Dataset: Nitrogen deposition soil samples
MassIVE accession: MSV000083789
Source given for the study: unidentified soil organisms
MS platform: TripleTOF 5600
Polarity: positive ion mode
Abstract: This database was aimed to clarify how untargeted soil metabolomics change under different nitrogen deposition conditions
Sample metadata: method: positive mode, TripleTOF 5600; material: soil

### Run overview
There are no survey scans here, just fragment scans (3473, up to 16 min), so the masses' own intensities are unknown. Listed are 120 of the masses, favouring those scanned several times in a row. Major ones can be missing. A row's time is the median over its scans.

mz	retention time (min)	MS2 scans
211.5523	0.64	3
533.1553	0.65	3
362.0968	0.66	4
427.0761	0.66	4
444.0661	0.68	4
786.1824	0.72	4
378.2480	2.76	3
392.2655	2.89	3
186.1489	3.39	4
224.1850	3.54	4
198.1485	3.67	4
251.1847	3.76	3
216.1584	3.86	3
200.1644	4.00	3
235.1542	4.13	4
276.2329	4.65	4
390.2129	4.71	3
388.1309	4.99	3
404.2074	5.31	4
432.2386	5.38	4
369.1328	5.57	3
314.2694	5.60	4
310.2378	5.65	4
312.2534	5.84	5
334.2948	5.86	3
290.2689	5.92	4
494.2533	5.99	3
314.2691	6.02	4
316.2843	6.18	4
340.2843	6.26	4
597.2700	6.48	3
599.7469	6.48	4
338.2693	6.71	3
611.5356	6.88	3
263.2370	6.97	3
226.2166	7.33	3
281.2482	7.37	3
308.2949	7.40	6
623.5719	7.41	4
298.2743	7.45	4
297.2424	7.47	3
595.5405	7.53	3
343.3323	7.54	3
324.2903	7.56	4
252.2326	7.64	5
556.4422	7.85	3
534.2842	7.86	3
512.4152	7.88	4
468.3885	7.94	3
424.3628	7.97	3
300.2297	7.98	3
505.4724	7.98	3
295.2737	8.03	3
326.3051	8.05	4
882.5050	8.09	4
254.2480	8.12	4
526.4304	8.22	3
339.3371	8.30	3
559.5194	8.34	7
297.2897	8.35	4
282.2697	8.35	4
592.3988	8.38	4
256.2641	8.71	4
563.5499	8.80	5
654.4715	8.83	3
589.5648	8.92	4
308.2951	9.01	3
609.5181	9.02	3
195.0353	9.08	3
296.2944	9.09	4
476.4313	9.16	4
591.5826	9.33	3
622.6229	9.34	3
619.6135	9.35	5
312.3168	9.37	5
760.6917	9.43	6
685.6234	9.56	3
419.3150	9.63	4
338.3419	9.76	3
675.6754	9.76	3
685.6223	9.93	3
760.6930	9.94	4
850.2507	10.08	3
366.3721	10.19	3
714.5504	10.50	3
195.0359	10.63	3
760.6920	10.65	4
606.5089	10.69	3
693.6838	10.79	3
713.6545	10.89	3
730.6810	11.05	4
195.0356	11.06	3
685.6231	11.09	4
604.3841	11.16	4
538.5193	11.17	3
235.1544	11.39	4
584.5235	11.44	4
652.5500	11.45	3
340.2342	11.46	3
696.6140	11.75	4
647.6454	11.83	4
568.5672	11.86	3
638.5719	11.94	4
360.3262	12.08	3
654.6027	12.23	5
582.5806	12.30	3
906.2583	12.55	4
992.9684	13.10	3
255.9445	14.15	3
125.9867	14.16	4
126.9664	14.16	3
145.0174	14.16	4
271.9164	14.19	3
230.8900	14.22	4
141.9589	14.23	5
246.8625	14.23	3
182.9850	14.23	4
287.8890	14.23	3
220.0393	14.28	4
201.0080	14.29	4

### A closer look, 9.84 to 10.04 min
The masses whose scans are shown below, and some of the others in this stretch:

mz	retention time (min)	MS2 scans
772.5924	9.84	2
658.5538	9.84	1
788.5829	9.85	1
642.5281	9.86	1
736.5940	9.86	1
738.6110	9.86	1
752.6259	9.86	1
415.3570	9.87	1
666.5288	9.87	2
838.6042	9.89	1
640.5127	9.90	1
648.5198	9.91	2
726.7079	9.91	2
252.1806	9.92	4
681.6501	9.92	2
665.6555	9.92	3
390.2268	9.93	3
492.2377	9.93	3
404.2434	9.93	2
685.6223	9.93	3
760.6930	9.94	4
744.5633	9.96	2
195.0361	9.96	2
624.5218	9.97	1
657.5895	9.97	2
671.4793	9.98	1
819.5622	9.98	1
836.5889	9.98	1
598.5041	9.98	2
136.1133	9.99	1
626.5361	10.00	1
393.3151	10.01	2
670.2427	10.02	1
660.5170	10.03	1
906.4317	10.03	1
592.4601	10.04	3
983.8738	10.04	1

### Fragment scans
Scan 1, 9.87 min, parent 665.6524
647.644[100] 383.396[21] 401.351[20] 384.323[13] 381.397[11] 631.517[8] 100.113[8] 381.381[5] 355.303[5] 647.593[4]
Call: Likely formula C42H84N2O3 ([M+H]+, ion C42H85N2O3+). This scan alone may not settle the call. Estimated probability 0.80.
Assigned peaks:
  647.644 = C42H83N2O2+ (H2O lost)
  100.113 = C6H14N+
Structure candidates for C42H84N2O3 [M+H]+, most likely first:
  CCCCCCCCCCCCCCCCCC(=O)NCCCCCCNC(=O)CCCCCCCCCCC(O)CCCCCC (in silico) (0.07)
  CCCCCCCCCCCCCCCCCC(=O)NCCCCCCNC(=O)CC(O)CCCCCCCCCCCCCCC (in silico) (0.03)
  something else (0.90)

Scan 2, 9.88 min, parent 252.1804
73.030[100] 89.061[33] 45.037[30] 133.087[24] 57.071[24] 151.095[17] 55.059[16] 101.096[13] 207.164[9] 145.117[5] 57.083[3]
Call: Composition C11H26NO5+; not identified further. This ion alone may not settle the call. Much of the strong signal is not assigned to this ion.

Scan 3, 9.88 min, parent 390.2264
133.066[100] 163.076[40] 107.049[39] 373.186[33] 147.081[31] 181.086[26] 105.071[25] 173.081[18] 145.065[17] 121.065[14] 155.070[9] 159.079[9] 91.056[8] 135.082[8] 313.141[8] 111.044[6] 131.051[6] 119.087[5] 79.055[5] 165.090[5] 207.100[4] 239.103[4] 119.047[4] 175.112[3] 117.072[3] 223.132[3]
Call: Composition C22H32NO5+; not identified further. Estimated probability 0.99.
Assigned peaks:
  313.141 = C19H21O4+
  181.086 = C10H13O3+
  173.081 = C8H13O4+
  165.090 = C10H13O2+
  163.076 = C10H11O2+
  155.070 = C8H11O3+
  147.081 = C10H11O+
  145.065 = C10H9O+
  133.066 = C9H9O+
  121.065 = C8H9O+
  111.044 = C6H7O2+
  107.049 = C7H7O+
  105.071 = C8H9+
  79.055 = C6H7+

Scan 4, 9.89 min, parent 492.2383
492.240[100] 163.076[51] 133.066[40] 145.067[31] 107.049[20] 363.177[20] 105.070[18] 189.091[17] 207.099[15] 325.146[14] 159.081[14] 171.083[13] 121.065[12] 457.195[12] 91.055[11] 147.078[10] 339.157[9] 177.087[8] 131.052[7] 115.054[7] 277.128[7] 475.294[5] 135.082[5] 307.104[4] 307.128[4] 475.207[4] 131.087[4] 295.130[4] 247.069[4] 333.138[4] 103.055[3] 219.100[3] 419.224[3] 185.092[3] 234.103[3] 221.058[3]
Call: Composition C29H34NO6+; not identified further. Estimated probability 0.99.
Assigned peaks:
  492.240 = precursor
  419.224 = C27H31O4+ (C2H3NO2 lost)
  363.177 = C27H23O+
  339.157 = C21H23O4+
  219.100 = C13H15O3+
  189.091 = C12H13O2+
  163.076 = C10H11O2+
  159.081 = C11H11O+
  133.066 = C9H9O+
  121.065 = C8H9O+
  115.054 = C9H7+
  107.049 = C7H7O+
  105.070 = C8H9+
  103.055 = C8H7+
  91.055 = C7H7+

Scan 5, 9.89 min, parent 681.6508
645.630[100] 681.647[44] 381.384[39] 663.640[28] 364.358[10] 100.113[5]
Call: Likely formula C42H84N2O4 ([M+H]+, ion C42H85N2O4+). Estimated probability 0.98. Class: Fatty Acyls.
Assigned peaks:
  681.647 = precursor
  663.640 = C42H83N2O3+ (H2O lost)
  645.630 = C42H81N2O2+ (2 H2O lost)
  381.384 = C24H49N2O+
  364.358 = C24H46NO+
  100.113 = C6H14N+

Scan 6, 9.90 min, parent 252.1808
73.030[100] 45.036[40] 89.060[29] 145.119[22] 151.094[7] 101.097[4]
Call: [M+NH4]+ of C11H22O5; best candidate, uncertain: 2-[2-(2-butoxyethoxy)ethoxy]ethyl formate, CCCCOCCOCCOCCOC=O. Estimated probability 0.51.
Assigned peaks:
  101.097 = C6H13O+
  89.060 = C4H9O2+
  73.030 = C3H5O2+
Structure candidates for C11H22O5 [M+NH4]+, most likely first:
  2-[2-(2-butoxyethoxy)ethoxy]ethyl formate, CCCCOCCOCCOCCOC=O (0.51)
  something else (0.49)

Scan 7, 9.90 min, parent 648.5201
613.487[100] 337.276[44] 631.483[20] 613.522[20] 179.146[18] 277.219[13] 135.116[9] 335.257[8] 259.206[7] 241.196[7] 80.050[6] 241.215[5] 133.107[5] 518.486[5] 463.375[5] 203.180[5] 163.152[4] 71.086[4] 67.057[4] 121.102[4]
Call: Composition C39H70NO6+; not identified further. Estimated probability 0.99. Class: Glycerolipids.
Assigned peaks:
  613.487 = C39H65O5+ (H2O + NH3 lost)
  335.257 = C21H35O3+
  259.206 = C18H27O+
  241.215 = C15H29O2+
  241.196 = C18H25+
  203.180 = C15H23+
  135.116 = C10H15+
  71.086 = C5H11+

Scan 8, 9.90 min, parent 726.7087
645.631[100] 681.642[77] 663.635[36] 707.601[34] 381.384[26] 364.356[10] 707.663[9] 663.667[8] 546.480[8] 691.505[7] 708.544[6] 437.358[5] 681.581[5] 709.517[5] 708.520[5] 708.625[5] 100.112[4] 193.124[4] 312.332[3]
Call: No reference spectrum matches. Candidate ion formulas, none certain: C49H92NO2+ 0.49.

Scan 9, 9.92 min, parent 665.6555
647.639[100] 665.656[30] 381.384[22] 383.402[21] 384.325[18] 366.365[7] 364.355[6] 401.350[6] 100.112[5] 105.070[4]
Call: Composition C42H85N2O3+; not identified further. This scan alone may not settle the call.

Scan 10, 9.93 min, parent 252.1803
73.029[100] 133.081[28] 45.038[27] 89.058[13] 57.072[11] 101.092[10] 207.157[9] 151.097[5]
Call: Composition C11H26NO5+; not identified further. This ion alone may not settle the call. Estimated probability 0.98.
Assigned peaks:
  151.097 = C6H15O4+
  73.029 = C3H5O2+

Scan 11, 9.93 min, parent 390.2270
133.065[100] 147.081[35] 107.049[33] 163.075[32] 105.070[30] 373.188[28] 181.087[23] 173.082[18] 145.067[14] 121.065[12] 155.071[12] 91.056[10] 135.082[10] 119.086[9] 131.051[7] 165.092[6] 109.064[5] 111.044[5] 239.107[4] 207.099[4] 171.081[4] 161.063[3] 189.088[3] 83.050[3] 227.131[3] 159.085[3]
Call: Composition C22H32NO5+; not identified further. Estimated probability 0.99.
Assigned peaks:
  181.087 = C10H13O3+
  165.092 = C10H13O2+
  163.075 = C10H11O2+
  155.071 = C8H11O3+
  147.081 = C10H11O+
  133.065 = C9H9O+
  121.065 = C8H9O+
  119.086 = C9H11+
  111.044 = C6H7O2+
  107.049 = C7H7O+
  105.070 = C8H9+

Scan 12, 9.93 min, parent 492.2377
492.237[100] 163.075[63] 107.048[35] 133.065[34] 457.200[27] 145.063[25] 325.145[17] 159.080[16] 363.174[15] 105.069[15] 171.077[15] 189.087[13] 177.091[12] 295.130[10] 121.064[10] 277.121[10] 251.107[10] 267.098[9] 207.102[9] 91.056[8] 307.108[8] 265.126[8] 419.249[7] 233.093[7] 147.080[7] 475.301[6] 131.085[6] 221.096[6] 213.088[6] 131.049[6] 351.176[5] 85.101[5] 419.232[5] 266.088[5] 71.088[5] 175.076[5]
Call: Likely formula C29H30O6 ([M+NH4]+, ion C29H34NO6+). Estimated probability 0.92.
Assigned peaks:
  492.237 = precursor
  457.200 = C29H29O5+ (H2O + NH3 lost)
  363.174 = C27H23O+
  351.176 = C26H23O+
  325.145 = C20H21O4+
  277.121 = C19H17O2+
  251.107 = C17H15O2+
  221.096 = C16H13O+
  207.102 = C12H15O3+
  177.091 = C11H13O2+
  175.076 = C11H11O2+
  163.075 = C10H11O2+
  159.080 = C11H11O+
  147.080 = C10H11O+
  133.065 = C9H9O+
  131.085 = C10H11+
  131.049 = C9H7O+
  121.064 = C8H9O+
  107.048 = C7H7O+
  105.069 = C8H9+
  85.101 = C6H13+
Structure candidates for C29H30O6 [M+NH4]+, most likely first:
  c1ccc(OCC2CO2)c(Cc2cccc(Cc3ccccc3OCC3CO3)c2OCC2CO2)c1 (0.09)
  CC(c1ccc(OCC2CO2)cc1)(c1ccc(OCC2CO2)cc1)c1ccc(OCC2CO2)cc1 (0.06)
  c1cc(OCC2CO2)ccc1Cc1ccc(Cc2ccc(OCC3CO3)cc2)c(OCC2CO2)c1 (0.04)
  something else (0.81)

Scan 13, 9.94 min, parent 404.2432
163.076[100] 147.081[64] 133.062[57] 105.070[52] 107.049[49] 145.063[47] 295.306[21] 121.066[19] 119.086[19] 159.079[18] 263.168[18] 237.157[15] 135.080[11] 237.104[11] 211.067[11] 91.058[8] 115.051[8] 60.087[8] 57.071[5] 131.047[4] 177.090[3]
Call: Composition C23H34NO5+; not identified further. This scan alone may not settle the call. Estimated probability 0.96.
Assigned peaks:
  163.076 = C10H11O2+
  147.081 = C10H11O+
  135.080 = C9H11O+
  119.086 = C9H11+
  107.049 = C7H7O+
  105.070 = C8H9+
  57.071 = C4H9+
Structure candidates for C23H30O5 [M+NH4]+, most likely first:
  CCCCOCC(O)COc1ccc(Cc2ccc(OCC3CO3)cc2)cc1 (in silico) (0.11)
  something else (0.89)

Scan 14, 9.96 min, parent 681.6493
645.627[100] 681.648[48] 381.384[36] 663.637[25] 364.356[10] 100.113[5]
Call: Composition C42H85N2O4+; not identified further. Estimated probability 0.98.
Assigned peaks:
  681.648 = precursor
  663.637 = C42H83N2O3+ (H2O lost)
  645.627 = C42H81N2O2+ (2 H2O lost)
  381.384 = C24H49N2O+
  364.356 = C24H46NO+
  100.113 = C6H14N+

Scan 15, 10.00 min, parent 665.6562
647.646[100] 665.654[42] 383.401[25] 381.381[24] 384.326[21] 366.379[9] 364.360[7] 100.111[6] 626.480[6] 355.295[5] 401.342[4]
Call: Likely formula C42H84N2O3 ([M+H]+, ion C42H85N2O3+). Estimated probability 0.98.
Assigned peaks:
  665.654 = precursor
  647.646 = C42H83N2O2+ (H2O lost)
  383.401 = C24H51N2O+
  364.360 = C24H46NO+
  355.295 = C20H39N2O3+
  100.111 = C6H14N+
Structure candidates for C42H84N2O3 [M+H]+, most likely first:
  CCCCCCCCCCCCCCCCCC(=O)NCCCCCCNC(=O)CCCCCCCCCCC(O)CCCCCC (in silico) (0.16)
  CCCCCCCCCCCCCCCCCC(=O)NCCCCCCNC(=O)CC(O)CCCCCCCCCCCCCCC (in silico) (0.04)
  something else (0.80)

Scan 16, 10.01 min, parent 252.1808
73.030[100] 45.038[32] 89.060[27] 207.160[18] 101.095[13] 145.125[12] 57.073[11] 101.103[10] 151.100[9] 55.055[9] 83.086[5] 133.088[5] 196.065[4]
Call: Composition C11H26NO5+; not identified further. This ion alone may not settle the call.

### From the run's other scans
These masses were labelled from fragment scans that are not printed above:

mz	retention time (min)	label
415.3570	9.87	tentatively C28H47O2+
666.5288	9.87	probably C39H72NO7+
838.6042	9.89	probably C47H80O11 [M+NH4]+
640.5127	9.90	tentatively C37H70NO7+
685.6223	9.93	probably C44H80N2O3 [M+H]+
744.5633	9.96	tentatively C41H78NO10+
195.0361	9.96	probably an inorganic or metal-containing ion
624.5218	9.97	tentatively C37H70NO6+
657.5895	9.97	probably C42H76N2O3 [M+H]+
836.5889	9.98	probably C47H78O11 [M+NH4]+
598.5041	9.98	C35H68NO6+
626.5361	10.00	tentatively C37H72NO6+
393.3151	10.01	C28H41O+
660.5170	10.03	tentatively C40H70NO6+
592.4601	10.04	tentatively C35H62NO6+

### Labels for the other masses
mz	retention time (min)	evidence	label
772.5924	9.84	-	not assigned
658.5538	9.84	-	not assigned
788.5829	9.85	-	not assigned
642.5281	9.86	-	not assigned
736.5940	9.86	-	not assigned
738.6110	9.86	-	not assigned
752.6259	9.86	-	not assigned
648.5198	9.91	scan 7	C39H70NO6+
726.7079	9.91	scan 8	not assigned
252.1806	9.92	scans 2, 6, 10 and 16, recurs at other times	tentatively 2-[2-(2-butoxyethoxy)ethoxy]ethyl formate, C11H22O5 [M+NH4]+, usually a lab contaminant (perhaps background, or a peak's tail)
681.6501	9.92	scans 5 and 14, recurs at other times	probably C42H84N2O4 [M+H]+ (perhaps background, or a peak's tail)
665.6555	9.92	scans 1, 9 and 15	probably C42H84N2O3 [M+H]+
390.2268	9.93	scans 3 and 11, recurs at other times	C22H32NO5+ (perhaps background, or a peak's tail)
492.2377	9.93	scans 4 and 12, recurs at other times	probably C29H30O6 [M+NH4]+ (perhaps background, or a peak's tail)
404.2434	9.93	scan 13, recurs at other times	probably C23H34NO5+ (perhaps background, or a peak's tail)
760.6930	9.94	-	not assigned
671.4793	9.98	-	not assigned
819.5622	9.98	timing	probably [M+H]+ of the molecule that gives 836.5889 (C47H78O11)
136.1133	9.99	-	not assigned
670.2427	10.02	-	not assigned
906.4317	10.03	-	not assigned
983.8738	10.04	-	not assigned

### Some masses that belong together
- At 9.98 min, 2 masses probably come from one molecule, C47H78O11: 836.5889 [M+NH4]+ and 819.5622 [M+H]+.